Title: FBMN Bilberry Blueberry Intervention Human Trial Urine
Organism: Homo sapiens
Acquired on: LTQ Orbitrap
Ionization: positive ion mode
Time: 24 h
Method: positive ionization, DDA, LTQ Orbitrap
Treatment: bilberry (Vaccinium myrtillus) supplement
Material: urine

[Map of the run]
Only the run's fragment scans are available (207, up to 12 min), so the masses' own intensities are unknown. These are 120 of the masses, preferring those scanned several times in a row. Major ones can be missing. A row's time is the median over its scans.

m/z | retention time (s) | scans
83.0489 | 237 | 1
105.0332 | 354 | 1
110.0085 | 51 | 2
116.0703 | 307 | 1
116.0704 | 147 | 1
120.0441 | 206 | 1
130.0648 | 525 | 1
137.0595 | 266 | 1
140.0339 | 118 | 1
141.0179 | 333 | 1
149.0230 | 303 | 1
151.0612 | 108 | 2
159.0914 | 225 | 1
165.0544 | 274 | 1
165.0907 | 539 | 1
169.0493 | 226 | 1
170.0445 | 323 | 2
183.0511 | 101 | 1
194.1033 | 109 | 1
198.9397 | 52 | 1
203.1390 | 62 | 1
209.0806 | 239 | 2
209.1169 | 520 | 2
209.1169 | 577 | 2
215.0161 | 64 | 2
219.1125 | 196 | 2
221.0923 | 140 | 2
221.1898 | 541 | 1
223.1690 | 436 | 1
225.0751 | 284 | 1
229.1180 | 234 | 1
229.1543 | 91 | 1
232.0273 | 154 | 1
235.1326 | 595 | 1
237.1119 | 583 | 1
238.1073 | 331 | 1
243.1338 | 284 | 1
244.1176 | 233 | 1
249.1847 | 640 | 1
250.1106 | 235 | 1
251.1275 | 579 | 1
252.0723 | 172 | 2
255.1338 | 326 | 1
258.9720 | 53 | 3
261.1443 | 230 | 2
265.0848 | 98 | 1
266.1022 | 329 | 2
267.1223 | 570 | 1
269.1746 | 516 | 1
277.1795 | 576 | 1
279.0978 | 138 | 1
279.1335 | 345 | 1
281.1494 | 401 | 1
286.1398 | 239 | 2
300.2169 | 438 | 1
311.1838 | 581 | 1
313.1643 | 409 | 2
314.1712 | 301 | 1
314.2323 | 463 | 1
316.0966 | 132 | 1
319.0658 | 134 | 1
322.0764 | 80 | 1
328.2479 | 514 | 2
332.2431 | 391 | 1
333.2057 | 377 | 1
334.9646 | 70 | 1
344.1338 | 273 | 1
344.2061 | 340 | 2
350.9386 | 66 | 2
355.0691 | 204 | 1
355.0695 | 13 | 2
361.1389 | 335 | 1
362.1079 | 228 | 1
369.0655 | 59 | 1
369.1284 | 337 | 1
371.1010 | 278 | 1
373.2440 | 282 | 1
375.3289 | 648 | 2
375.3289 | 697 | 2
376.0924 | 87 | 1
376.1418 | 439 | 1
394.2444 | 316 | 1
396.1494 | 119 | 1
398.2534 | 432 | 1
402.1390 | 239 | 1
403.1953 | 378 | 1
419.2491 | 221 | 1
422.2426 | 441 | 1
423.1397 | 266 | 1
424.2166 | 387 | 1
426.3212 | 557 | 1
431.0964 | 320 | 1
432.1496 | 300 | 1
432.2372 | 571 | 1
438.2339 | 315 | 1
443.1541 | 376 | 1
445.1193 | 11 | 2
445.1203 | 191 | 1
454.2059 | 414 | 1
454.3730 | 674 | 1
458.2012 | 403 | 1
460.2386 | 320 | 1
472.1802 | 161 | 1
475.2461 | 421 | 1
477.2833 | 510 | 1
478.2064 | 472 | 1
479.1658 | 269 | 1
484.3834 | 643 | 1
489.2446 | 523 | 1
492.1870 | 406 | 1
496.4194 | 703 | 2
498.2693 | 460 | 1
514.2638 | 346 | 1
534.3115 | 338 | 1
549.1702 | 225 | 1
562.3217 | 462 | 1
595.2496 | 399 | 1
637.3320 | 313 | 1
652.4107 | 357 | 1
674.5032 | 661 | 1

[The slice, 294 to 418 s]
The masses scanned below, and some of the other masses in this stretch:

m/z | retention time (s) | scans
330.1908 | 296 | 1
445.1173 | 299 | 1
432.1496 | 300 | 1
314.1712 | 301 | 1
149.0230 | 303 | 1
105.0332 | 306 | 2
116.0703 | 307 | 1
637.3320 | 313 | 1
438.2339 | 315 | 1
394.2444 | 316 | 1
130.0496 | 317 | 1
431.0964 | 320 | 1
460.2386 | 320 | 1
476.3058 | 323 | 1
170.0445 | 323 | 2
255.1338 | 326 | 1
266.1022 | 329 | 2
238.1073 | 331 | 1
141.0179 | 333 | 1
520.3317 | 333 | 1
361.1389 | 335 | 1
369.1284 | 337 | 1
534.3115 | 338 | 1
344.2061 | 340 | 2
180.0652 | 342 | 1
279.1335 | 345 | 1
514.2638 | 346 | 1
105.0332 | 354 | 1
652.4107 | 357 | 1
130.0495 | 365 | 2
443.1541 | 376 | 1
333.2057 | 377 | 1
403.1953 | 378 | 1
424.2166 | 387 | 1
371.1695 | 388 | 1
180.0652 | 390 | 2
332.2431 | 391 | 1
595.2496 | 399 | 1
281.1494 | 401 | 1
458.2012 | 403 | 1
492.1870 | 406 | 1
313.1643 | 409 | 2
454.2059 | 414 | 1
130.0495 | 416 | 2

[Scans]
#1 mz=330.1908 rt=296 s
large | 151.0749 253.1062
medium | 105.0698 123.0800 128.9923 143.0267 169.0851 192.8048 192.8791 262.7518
The ion is C16H28NO6+. A better scan would help confirm this.
Peak formulas, by exact mass:
- m/z 253.1062 C13H17O5+
- m/z 169.0851 C9H13O3+
- m/z 151.0749 C9H11O2+
- m/z 123.0800 C8H11O+
- m/z 105.0698 C8H9+

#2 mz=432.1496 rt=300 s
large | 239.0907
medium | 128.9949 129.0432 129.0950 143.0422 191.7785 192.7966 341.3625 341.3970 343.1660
Tentative composition C18H26NO11+. Some main peaks are unassigned, so the spectrum may be mixed.

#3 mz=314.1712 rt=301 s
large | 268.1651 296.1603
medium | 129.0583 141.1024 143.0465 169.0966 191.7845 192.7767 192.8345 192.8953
C14H24N3O5+; most likely C14H23N3O5 as [M+H]+. No structure assigned.
Peak formulas, by exact mass:
- m/z 296.1603 C14H22N3O4+ (loss of H2O)
- m/z 268.1651 C13H22N3O3+ (loss of CH2O2)
- m/z 169.0966 C8H13N2O2+
- m/z 143.0465 C8H5N3+•
- m/z 141.1024 C7H13N2O+

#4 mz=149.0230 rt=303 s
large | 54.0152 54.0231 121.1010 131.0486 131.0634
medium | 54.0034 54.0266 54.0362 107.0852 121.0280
Tentative composition C8H5O3+. Some main peaks are unassigned, so the spectrum may be mixed.

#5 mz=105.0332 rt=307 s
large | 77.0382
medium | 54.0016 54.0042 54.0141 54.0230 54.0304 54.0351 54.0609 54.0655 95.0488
The ion is C7H5O+. May be an in-source fragment. Some main peaks are unassigned, so the spectrum may be mixed.

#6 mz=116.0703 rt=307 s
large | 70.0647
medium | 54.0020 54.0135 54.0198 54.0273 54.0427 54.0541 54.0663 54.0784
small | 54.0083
[M+H]+ of C5H9NO2; a weak lead is Proline, O=C(O)C1CCCN1 or something close to it. Some main peaks are unassigned, so the spectrum may be mixed.

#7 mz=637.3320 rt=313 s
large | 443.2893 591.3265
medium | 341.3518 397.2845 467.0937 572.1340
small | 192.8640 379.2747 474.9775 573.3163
Tentative formulas, best first: C32H49N2O11+ 0.68. If C32H49N2O11+: assigned product ions: 591.3265 C31H47N2O9+, 573.3163 C31H45N2O8+, 443.2893 C26H39N2O4+, 397.2845 C25H37N2O2+, 379.2747 C25H35N2O+. Mass differences fit CH2O2 to 591.3265.

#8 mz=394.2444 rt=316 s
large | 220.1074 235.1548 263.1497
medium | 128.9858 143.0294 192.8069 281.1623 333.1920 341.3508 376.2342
Tentative composition C19H32N5O4+.
Peak formulas, by exact mass:
- m/z 376.2342 C19H30N5O3+ (loss of H2O)
- m/z 333.1920 C17H25N4O3+ (loss of C2H7NO)
- m/z 263.1497 C13H19N4O2+
- m/z 235.1548 C12H19N4O+
- m/z 220.1074 C11H14N3O2+

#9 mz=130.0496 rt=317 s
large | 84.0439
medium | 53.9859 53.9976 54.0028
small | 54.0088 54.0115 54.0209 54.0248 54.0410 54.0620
C5H8NO3+; most likely C5H7NO3 as [M+H]+. No structure assigned. A better scan would help confirm this.
Peak formulas, by exact mass:
- m/z 84.0439 C4H6NO+ (loss of CH2O2)
- m/z 53.9976 C2NO+ (loss of C3H8O2)
Ranked candidates for C5H7NO3 [M+H]+:
- Pyroglutamic acid, O=C1CCC(C(=O)O)N1 (0.19)
- 4-hydroxy-2,3-dihydro-1H-pyrrole-2-carboxylic acid, O=C(O)C1CC(O)=CN1 (0.09)
- not listed (0.72)

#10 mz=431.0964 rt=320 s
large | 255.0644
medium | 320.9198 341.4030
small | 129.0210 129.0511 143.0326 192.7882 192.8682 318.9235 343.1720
Tentative composition C21H19O10+.
Peak formulas, by exact mass:
- m/z 255.0644 C15H11O4+

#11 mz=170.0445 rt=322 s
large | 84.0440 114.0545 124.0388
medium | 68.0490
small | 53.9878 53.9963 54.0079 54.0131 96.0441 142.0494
The ion is C7H8NO4+.
Peak formulas, by exact mass:
- m/z 124.0388 C6H6NO2+ (loss of CH2O2)
- m/z 114.0545 C5H8NO2+ (loss of C2O2)
- m/z 96.0441 C5H6NO+ (loss of C2H2O3)
- m/z 84.0440 C4H6NO+ (loss of C3H2O3)
- m/z 68.0490 C4H6N+

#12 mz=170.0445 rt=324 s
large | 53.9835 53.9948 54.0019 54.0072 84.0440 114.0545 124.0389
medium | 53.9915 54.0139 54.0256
C7H8NO4+; most likely C7H7NO4 as [M+H]+. No structure assigned. Some main peaks are unassigned, so the spectrum may be mixed.

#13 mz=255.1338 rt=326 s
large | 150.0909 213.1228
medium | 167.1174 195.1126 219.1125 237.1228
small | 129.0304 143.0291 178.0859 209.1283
C12H19N2O4+; most likely C12H18N2O4 as [M+H]+. No structure assigned.
Peak formulas, by exact mass:
- m/z 237.1228 C12H17N2O3+ (loss of H2O)
- m/z 219.1125 C12H15N2O2+ (loss of 2 H2O)
- m/z 213.1228 C10H17N2O3+ (loss of C2H2O)
- m/z 209.1283 C11H17N2O2+ (loss of CH2O2)
- m/z 195.1126 C10H15N2O2+ (loss of C2H4O2)
- m/z 178.0859 C10H12NO2+ (loss of C2H7NO2)
- m/z 167.1174 C9H15N2O+ (loss of C3H4O3)
- m/z 150.0909 C9H12NO+
Ranked candidates for C12H18N2O4 [M+H]+:
- 2-acetamido-6-(5-oxo-2H-pyrrol-1-yl)hexanoic acid, CC(=O)NC(CCCCN1CC=CC1=O)C(=O)O (0.10)
- CC#CC(=O)NCCCCC(NC(C)=O)C(=O)O (in silico) (0.06)
- not listed (0.84)

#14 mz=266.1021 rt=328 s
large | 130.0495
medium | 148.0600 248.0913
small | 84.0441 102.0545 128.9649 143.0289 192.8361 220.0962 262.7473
Likely N-Phenylacetylglutamic acid, O=C(O)CCC(NC(=O)Cc1ccccc1)C(=O)O (C13H15NO5, [M+H]+).
Peak formulas, by exact mass:
- m/z 248.0913 C13H14NO4+ (loss of H2O)
- m/z 220.0962 C12H14NO3+ (loss of CH2O2)
- m/z 148.0600 C5H10NO4+ (piece *NC(CCC(=O)O)C(=O)O)
- m/z 130.0495 C5H8NO3+
- m/z 84.0441 C4H6NO+
Ranked candidates for C13H15NO5 [M+H]+:
- N-Phenylacetylglutamic acid, O=C(O)CCC(NC(=O)Cc1ccccc1)C(=O)O (0.79)
- not listed (0.21)

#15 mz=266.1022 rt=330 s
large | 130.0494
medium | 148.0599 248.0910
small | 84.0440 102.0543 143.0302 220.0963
[M+H]+ of C13H15NO5; best candidate, uncertain: N-Phenylacetylglutamic acid, O=C(O)CCC(NC(=O)Cc1ccccc1)C(=O)O. Class: Carboxylic acids and derivatives.
Peak formulas, by exact mass:
- m/z 248.0910 C13H14NO4+ (loss of H2O)
- m/z 220.0963 C12H14NO3+ (loss of CH2O2)
- m/z 148.0599 C5H10NO4+
- m/z 130.0494 C5H8NO3+
- m/z 84.0440 C4H6NO+
Ranked candidates for C13H15NO5 [M+H]+:
- N-Phenylacetylglutamic acid, O=C(O)CCC(NC(=O)Cc1ccccc1)C(=O)O (0.51)
- not listed (0.49)

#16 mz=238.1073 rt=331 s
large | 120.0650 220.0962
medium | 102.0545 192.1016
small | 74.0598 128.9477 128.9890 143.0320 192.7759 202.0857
C12H16NO4+; most likely C12H15NO4 as [M+H]+. No structure assigned.
Peak formulas, by exact mass:
- m/z 220.0962 C12H14NO3+ (loss of H2O)
- m/z 202.0857 C12H12NO2+ (loss of 2 H2O)
- m/z 192.1016 C11H14NO2+ (loss of CH2O2)
- m/z 120.0650 C4H10NO3+
- m/z 102.0545 C4H8NO2+
- m/z 74.0598 C3H8NO+

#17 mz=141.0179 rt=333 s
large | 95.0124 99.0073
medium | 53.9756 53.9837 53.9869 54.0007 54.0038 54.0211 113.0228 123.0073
The ion is C6H5O4+.
Peak formulas, by exact mass:
- m/z 113.0228 C5H5O3+ (loss of CO)
- m/z 99.0073 C4H3O3+ (loss of C2H2O)
- m/z 95.0124 C5H3O2+ (loss of CH2O2)

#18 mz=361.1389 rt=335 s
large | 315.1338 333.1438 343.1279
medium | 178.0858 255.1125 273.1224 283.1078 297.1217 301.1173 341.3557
C18H21N2O6+; most likely C18H20N2O6 as [M+H]+. No structure assigned.
Peak formulas, by exact mass:
- m/z 343.1279 C18H19N2O5+ (loss of H2O)
- m/z 333.1438 C17H21N2O5+ (loss of CO)
- m/z 315.1338 C17H19N2O4+ (loss of CH2O2)
- m/z 301.1173 C16H17N2O4+ (loss of C2H4O2)
- m/z 297.1217 C17H17N2O3+ (loss of CH2O2 + H2O)
- m/z 283.1078 C16H15N2O3+ (loss of C2H6O3)
- m/z 273.1224 C15H17N2O3+ (loss of C3H4O3)
- m/z 255.1125 C15H15N2O2+
- m/z 178.0858 C10H12NO2+

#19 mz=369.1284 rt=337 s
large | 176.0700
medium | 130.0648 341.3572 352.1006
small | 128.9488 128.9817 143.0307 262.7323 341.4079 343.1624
Tentative composition C16H21N2O8+.
Peak formulas, by exact mass:
- m/z 352.1006 C16H18NO8+ (loss of NH3)
- m/z 176.0700 C10H10NO2+
- m/z 130.0648 C9H8N+
- m/z 128.9817 C4HO5+

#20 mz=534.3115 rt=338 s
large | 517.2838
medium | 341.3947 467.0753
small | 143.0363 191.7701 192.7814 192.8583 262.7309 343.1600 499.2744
Tentative formulas, best first: C22H48NO13+ 0.47. Mass differences fit NH3 to 517.2838.

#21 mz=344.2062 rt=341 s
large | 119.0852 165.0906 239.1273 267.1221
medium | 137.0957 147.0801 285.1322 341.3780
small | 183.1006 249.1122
The ion is C17H30NO6+.
Peak formulas, by exact mass:
- m/z 285.1322 C14H21O6+ (loss of C3H9N)
- m/z 267.1221 C14H19O5+
- m/z 249.1122 C14H17O4+
- m/z 239.1273 C13H19O4+
- m/z 183.1006 C10H15O3+
- m/z 165.0906 C10H13O2+
- m/z 147.0801 C10H11O+
- m/z 137.0957 C9H13O+
- m/z 119.0852 C9H11+

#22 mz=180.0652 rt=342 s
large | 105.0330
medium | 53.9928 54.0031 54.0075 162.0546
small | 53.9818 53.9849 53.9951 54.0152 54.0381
[M+H]+ of C9H9NO3; a weak lead is Hippuric acid, O=C(O)CNC(=O)c1ccccc1 or something close to it.
Peak formulas, by exact mass:
- m/z 162.0546 C9H8NO2+ (loss of H2O)
- m/z 105.0330 C7H5O+ (loss of C2H5NO2)

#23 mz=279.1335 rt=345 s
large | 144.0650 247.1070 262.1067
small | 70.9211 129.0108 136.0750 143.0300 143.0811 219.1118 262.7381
The ion is C14H19N2O4+. Class: Carboxylic acids and derivatives.
Peak formulas, by exact mass:
- m/z 262.1067 C14H16NO4+ (loss of NH3)
- m/z 247.1070 C13H15N2O3+ (loss of CH4O)
- m/z 144.0650 C6H10NO3+
- m/z 143.0811 C6H11N2O2+

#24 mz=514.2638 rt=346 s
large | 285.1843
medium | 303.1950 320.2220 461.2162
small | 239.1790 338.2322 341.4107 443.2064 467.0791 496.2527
The ion is C25H40NO10+.
Peak formulas, by exact mass:
- m/z 496.2527 C25H38NO9+ (loss of H2O)
- m/z 461.2162 C25H33O8+ (loss of 2 H2O + NH3)
- m/z 443.2064 C25H31O7+
- m/z 338.2322 C19H32NO4+
- m/z 320.2220 C19H30NO3+
- m/z 303.1950 C19H27O3+
- m/z 285.1843 C19H25O2+
- m/z 239.1790 C18H23+

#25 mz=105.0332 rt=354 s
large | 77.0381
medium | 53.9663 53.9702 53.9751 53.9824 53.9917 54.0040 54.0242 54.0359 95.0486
The ion is C7H5O+. May be an in-source fragment. Some main peaks are unassigned, so the spectrum may be mixed.

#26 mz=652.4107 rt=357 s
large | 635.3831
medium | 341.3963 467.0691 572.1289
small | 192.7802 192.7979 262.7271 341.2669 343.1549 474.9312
Tentative formulas, best first: C41H54N3O4+ 0.31. Mass differences fit NH3 to 635.3831.

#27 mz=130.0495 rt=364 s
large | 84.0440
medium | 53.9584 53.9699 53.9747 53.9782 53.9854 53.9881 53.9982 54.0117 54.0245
The ion is C5H8NO3+. A better scan would help confirm this. Some main peaks are unassigned, so the spectrum may be mixed.

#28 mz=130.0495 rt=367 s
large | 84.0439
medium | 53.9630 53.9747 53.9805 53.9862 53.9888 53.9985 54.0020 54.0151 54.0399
The ion is C5H8NO3+. A better scan would help confirm this. Some main peaks are unassigned, so the spectrum may be mixed.

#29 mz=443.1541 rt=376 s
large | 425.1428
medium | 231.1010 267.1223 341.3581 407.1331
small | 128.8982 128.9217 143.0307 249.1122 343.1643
Tentative composition C20H27O11+.
Peak formulas, by exact mass:
- m/z 425.1428 C20H25O10+ (loss of H2O)
- m/z 407.1331 C20H23O9+ (loss of 2 H2O)
- m/z 267.1223 C14H19O5+
- m/z 249.1122 C14H17O4+
- m/z 231.1010 C14H15O3+

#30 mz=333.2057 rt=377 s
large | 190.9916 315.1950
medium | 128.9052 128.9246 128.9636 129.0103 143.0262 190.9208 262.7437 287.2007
[M+H]+ of C20H28O4; best candidate, uncertain: Marrubiin, CC1CC2OC(=O)C3(C)CCCC(C)(C23)C1(O)CCc1ccoc1. Some main peaks are unassigned, so the spectrum may be mixed.

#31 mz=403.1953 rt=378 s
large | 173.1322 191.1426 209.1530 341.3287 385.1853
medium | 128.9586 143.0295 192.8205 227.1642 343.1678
C19H31O9+; most likely C19H30O9 as [M+H]+. No structure assigned.
Peak formulas, by exact mass:
- m/z 385.1853 C19H29O8+ (loss of H2O)
- m/z 227.1642 C13H23O3+
- m/z 209.1530 C13H21O2+
- m/z 191.1426 C13H19O+
- m/z 173.1322 C13H17+

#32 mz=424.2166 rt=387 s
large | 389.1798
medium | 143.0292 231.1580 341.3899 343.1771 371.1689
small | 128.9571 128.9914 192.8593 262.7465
C18H34NO10+; most likely C18H30O10 as [M+NH4]+. No structure assigned. A better scan would help confirm this.
Peak formulas, by exact mass:
- m/z 389.1798 C18H29O9+ (loss of H2O + NH3)
- m/z 371.1689 C18H27O8+ (loss of 2 H2O + NH3)
- m/z 231.1580 C12H23O4+

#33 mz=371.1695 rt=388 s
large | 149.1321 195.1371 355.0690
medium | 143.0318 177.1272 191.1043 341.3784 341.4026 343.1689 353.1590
Tentative composition C18H27O8+.
Peak formulas, by exact mass:
- m/z 353.1590 C18H25O7+ (loss of H2O)
- m/z 195.1371 C12H19O2+
- m/z 177.1272 C12H17O+
- m/z 149.1321 C11H17+

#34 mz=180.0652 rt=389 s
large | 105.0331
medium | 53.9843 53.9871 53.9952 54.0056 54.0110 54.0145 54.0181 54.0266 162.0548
[M+H]+ of C9H9NO3; a weak lead is Hippuric acid, O=C(O)CNC(=O)c1ccccc1 or something close to it. Class: Benzene and substituted derivatives.
Peak formulas, by exact mass:
- m/z 162.0548 C9H8NO2+ (loss of H2O)
- m/z 105.0331 C7H5O+ (loss of C2H5NO2)
Ranked candidates for C9H9NO3 [M+H]+:
- Hippuric acid, O=C(O)CNC(=O)c1ccccc1 (0.29)
- not listed (0.71)

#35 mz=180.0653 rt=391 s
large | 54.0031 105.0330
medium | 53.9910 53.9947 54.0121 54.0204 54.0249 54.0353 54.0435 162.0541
The ion is C9H10NO3+. A better scan would help confirm this. Some main peaks are unassigned, so the spectrum may be mixed.

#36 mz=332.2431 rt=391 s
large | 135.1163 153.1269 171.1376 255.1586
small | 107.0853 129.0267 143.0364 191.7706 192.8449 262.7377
The ion is C17H34NO5+.
Peak formulas, by exact mass:
- m/z 255.1586 C14H23O4+
- m/z 171.1376 C10H19O2+
- m/z 153.1269 C10H17O+
- m/z 135.1163 C10H15+
- m/z 107.0853 C8H11+

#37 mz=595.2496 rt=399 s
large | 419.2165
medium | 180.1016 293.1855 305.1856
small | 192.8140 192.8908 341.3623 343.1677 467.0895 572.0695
Tentative formulas, best first: C28H39N2O12+ 0.18. Mass differences fit C6H8O6 to 419.2165.

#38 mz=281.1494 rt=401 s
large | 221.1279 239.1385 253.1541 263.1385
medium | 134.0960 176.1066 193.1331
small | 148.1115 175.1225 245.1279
Formula C14H20N2O4 ([M+H]+), rings plus double bonds: 6. No structure assigned.
Peak formulas, by exact mass:
- m/z 263.1385 C14H19N2O3+ (loss of H2O)
- m/z 253.1541 C13H21N2O3+ (loss of CO)
- m/z 245.1279 C14H17N2O2+ (loss of 2 H2O)
- m/z 239.1385 C12H19N2O3+ (loss of C2H2O)
- m/z 221.1279 C12H17N2O2+ (loss of C2H4O2)
- m/z 193.1331 C11H17N2O+ (loss of C3H4O3)
- m/z 176.1066 C11H14NO+
- m/z 175.1225 C11H15N2+
- m/z 148.1115 C10H14N+
- m/z 134.0960 C9H12N+

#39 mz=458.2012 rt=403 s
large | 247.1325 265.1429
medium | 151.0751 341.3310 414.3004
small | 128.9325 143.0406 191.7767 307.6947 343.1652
C21H32NO10+; most likely C21H28O10 as [M+NH4]+. No structure assigned. A better scan would help confirm this.
Peak formulas, by exact mass:
- m/z 265.1429 C15H21O4+
- m/z 247.1325 C15H19O3+
- m/z 151.0751 C9H11O2+

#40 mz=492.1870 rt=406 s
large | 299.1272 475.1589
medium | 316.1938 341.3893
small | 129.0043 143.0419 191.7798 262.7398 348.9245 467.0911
Tentative composition C24H30NO10+. A better scan would help confirm this.
Peak formulas, by exact mass:
- m/z 475.1589 C24H27O10+ (loss of NH3)
- m/z 299.1272 C18H19O4+

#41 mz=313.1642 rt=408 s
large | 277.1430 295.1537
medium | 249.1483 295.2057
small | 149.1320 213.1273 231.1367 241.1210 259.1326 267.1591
C16H25O6+; most likely C16H24O6 as [M+H]+. No structure assigned.
Peak formulas, by exact mass:
- m/z 295.1537 C16H23O5+ (loss of H2O)
- m/z 277.1430 C16H21O4+ (loss of 2 H2O)
- m/z 267.1591 C15H23O4+ (loss of CH2O2)
- m/z 259.1326 C16H19O3+ (loss of 3 H2O)
- m/z 249.1483 C15H21O3+ (loss of CH2O2 + H2O)
- m/z 241.1210 C16H17O2+
- m/z 231.1367 C15H19O2+
- m/z 213.1273 C15H17O+
- m/z 149.1320 C11H17+

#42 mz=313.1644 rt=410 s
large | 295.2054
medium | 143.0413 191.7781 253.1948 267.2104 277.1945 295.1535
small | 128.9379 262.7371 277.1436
The ion is C16H25O6+. A better scan would help confirm this. Some main peaks are unassigned, so the spectrum may be mixed.

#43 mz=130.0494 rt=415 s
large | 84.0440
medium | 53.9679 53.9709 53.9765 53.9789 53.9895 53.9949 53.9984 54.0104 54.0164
Tentative composition C5H8NO3+. A better scan would help confirm this. Some main peaks are unassigned, so the spectrum may be mixed.

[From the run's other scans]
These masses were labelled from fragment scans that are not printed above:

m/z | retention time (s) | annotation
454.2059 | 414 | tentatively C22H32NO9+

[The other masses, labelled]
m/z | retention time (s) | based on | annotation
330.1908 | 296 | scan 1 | probably C16H28NO6+
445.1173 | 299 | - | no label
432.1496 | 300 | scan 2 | tentatively C18H26NO11+ (the spectrum may be mixed)
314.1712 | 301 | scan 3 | probably C14H23N3O5 [M+H]+
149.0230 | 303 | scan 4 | tentatively C8H5O3+ (the spectrum may be mixed)
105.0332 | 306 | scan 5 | probably C7H5O+ (the spectrum may be mixed)
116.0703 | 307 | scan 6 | tentatively Proline or an isomer, C5H9NO2 [M+H]+ (the spectrum may be mixed)
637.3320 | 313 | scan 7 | no label
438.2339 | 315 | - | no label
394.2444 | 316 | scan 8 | tentatively C19H32N5O4+
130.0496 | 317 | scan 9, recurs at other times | probably C5H7NO3 [M+H]+ (perhaps background, or a peak's tail)
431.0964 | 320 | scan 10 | tentatively C21H19O10+
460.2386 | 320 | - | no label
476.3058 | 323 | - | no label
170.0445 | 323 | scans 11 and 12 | probably C7H7NO4 [M+H]+ (the spectrum may be mixed)
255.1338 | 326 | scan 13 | probably C12H18N2O4 [M+H]+
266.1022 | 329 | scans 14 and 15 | likely N-Phenylacetylglutamic acid, C13H15NO5 [M+H]+
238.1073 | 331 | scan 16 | probably C12H15NO4 [M+H]+
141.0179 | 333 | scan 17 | C6H5O4+
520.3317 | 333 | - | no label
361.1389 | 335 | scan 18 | probably C18H20N2O6 [M+H]+
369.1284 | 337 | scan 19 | tentatively C16H21N2O8+
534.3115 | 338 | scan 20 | no label
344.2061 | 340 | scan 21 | C17H30NO6+
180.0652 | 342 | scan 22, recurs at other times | tentatively Hippuric acid or an isomer, C9H9NO3 [M+H]+ (perhaps background, or a peak's tail)
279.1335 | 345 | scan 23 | C14H19N2O4+
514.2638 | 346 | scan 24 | C25H40NO10+
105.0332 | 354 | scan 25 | probably C7H5O+ (the spectrum may be mixed)
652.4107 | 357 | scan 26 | no label
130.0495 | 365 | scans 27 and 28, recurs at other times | probably C5H8NO3+ (the spectrum may be mixed) (perhaps background, or a peak's tail)
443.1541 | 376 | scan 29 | tentatively C20H27O11+
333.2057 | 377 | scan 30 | tentatively Marrubiin, C20H28O4 [M+H]+ (the spectrum may be mixed)
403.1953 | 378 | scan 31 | probably C19H30O9 [M+H]+
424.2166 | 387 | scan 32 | probably C18H30O10 [M+NH4]+
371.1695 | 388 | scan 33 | tentatively C18H27O8+
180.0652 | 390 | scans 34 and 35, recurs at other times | tentatively Hippuric acid or an isomer, C9H9NO3 [M+H]+ (perhaps background, or a peak's tail)
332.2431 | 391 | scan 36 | C17H34NO5+
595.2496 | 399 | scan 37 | no label
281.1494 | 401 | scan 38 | probably C14H20N2O4 [M+H]+
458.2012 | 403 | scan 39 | probably C21H28O10 [M+NH4]+
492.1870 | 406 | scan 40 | tentatively C24H30NO10+
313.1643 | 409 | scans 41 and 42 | probably C16H24O6 [M+H]+
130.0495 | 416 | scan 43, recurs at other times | tentatively C5H8NO3+ (the spectrum may be mixed) (perhaps background, or a peak's tail)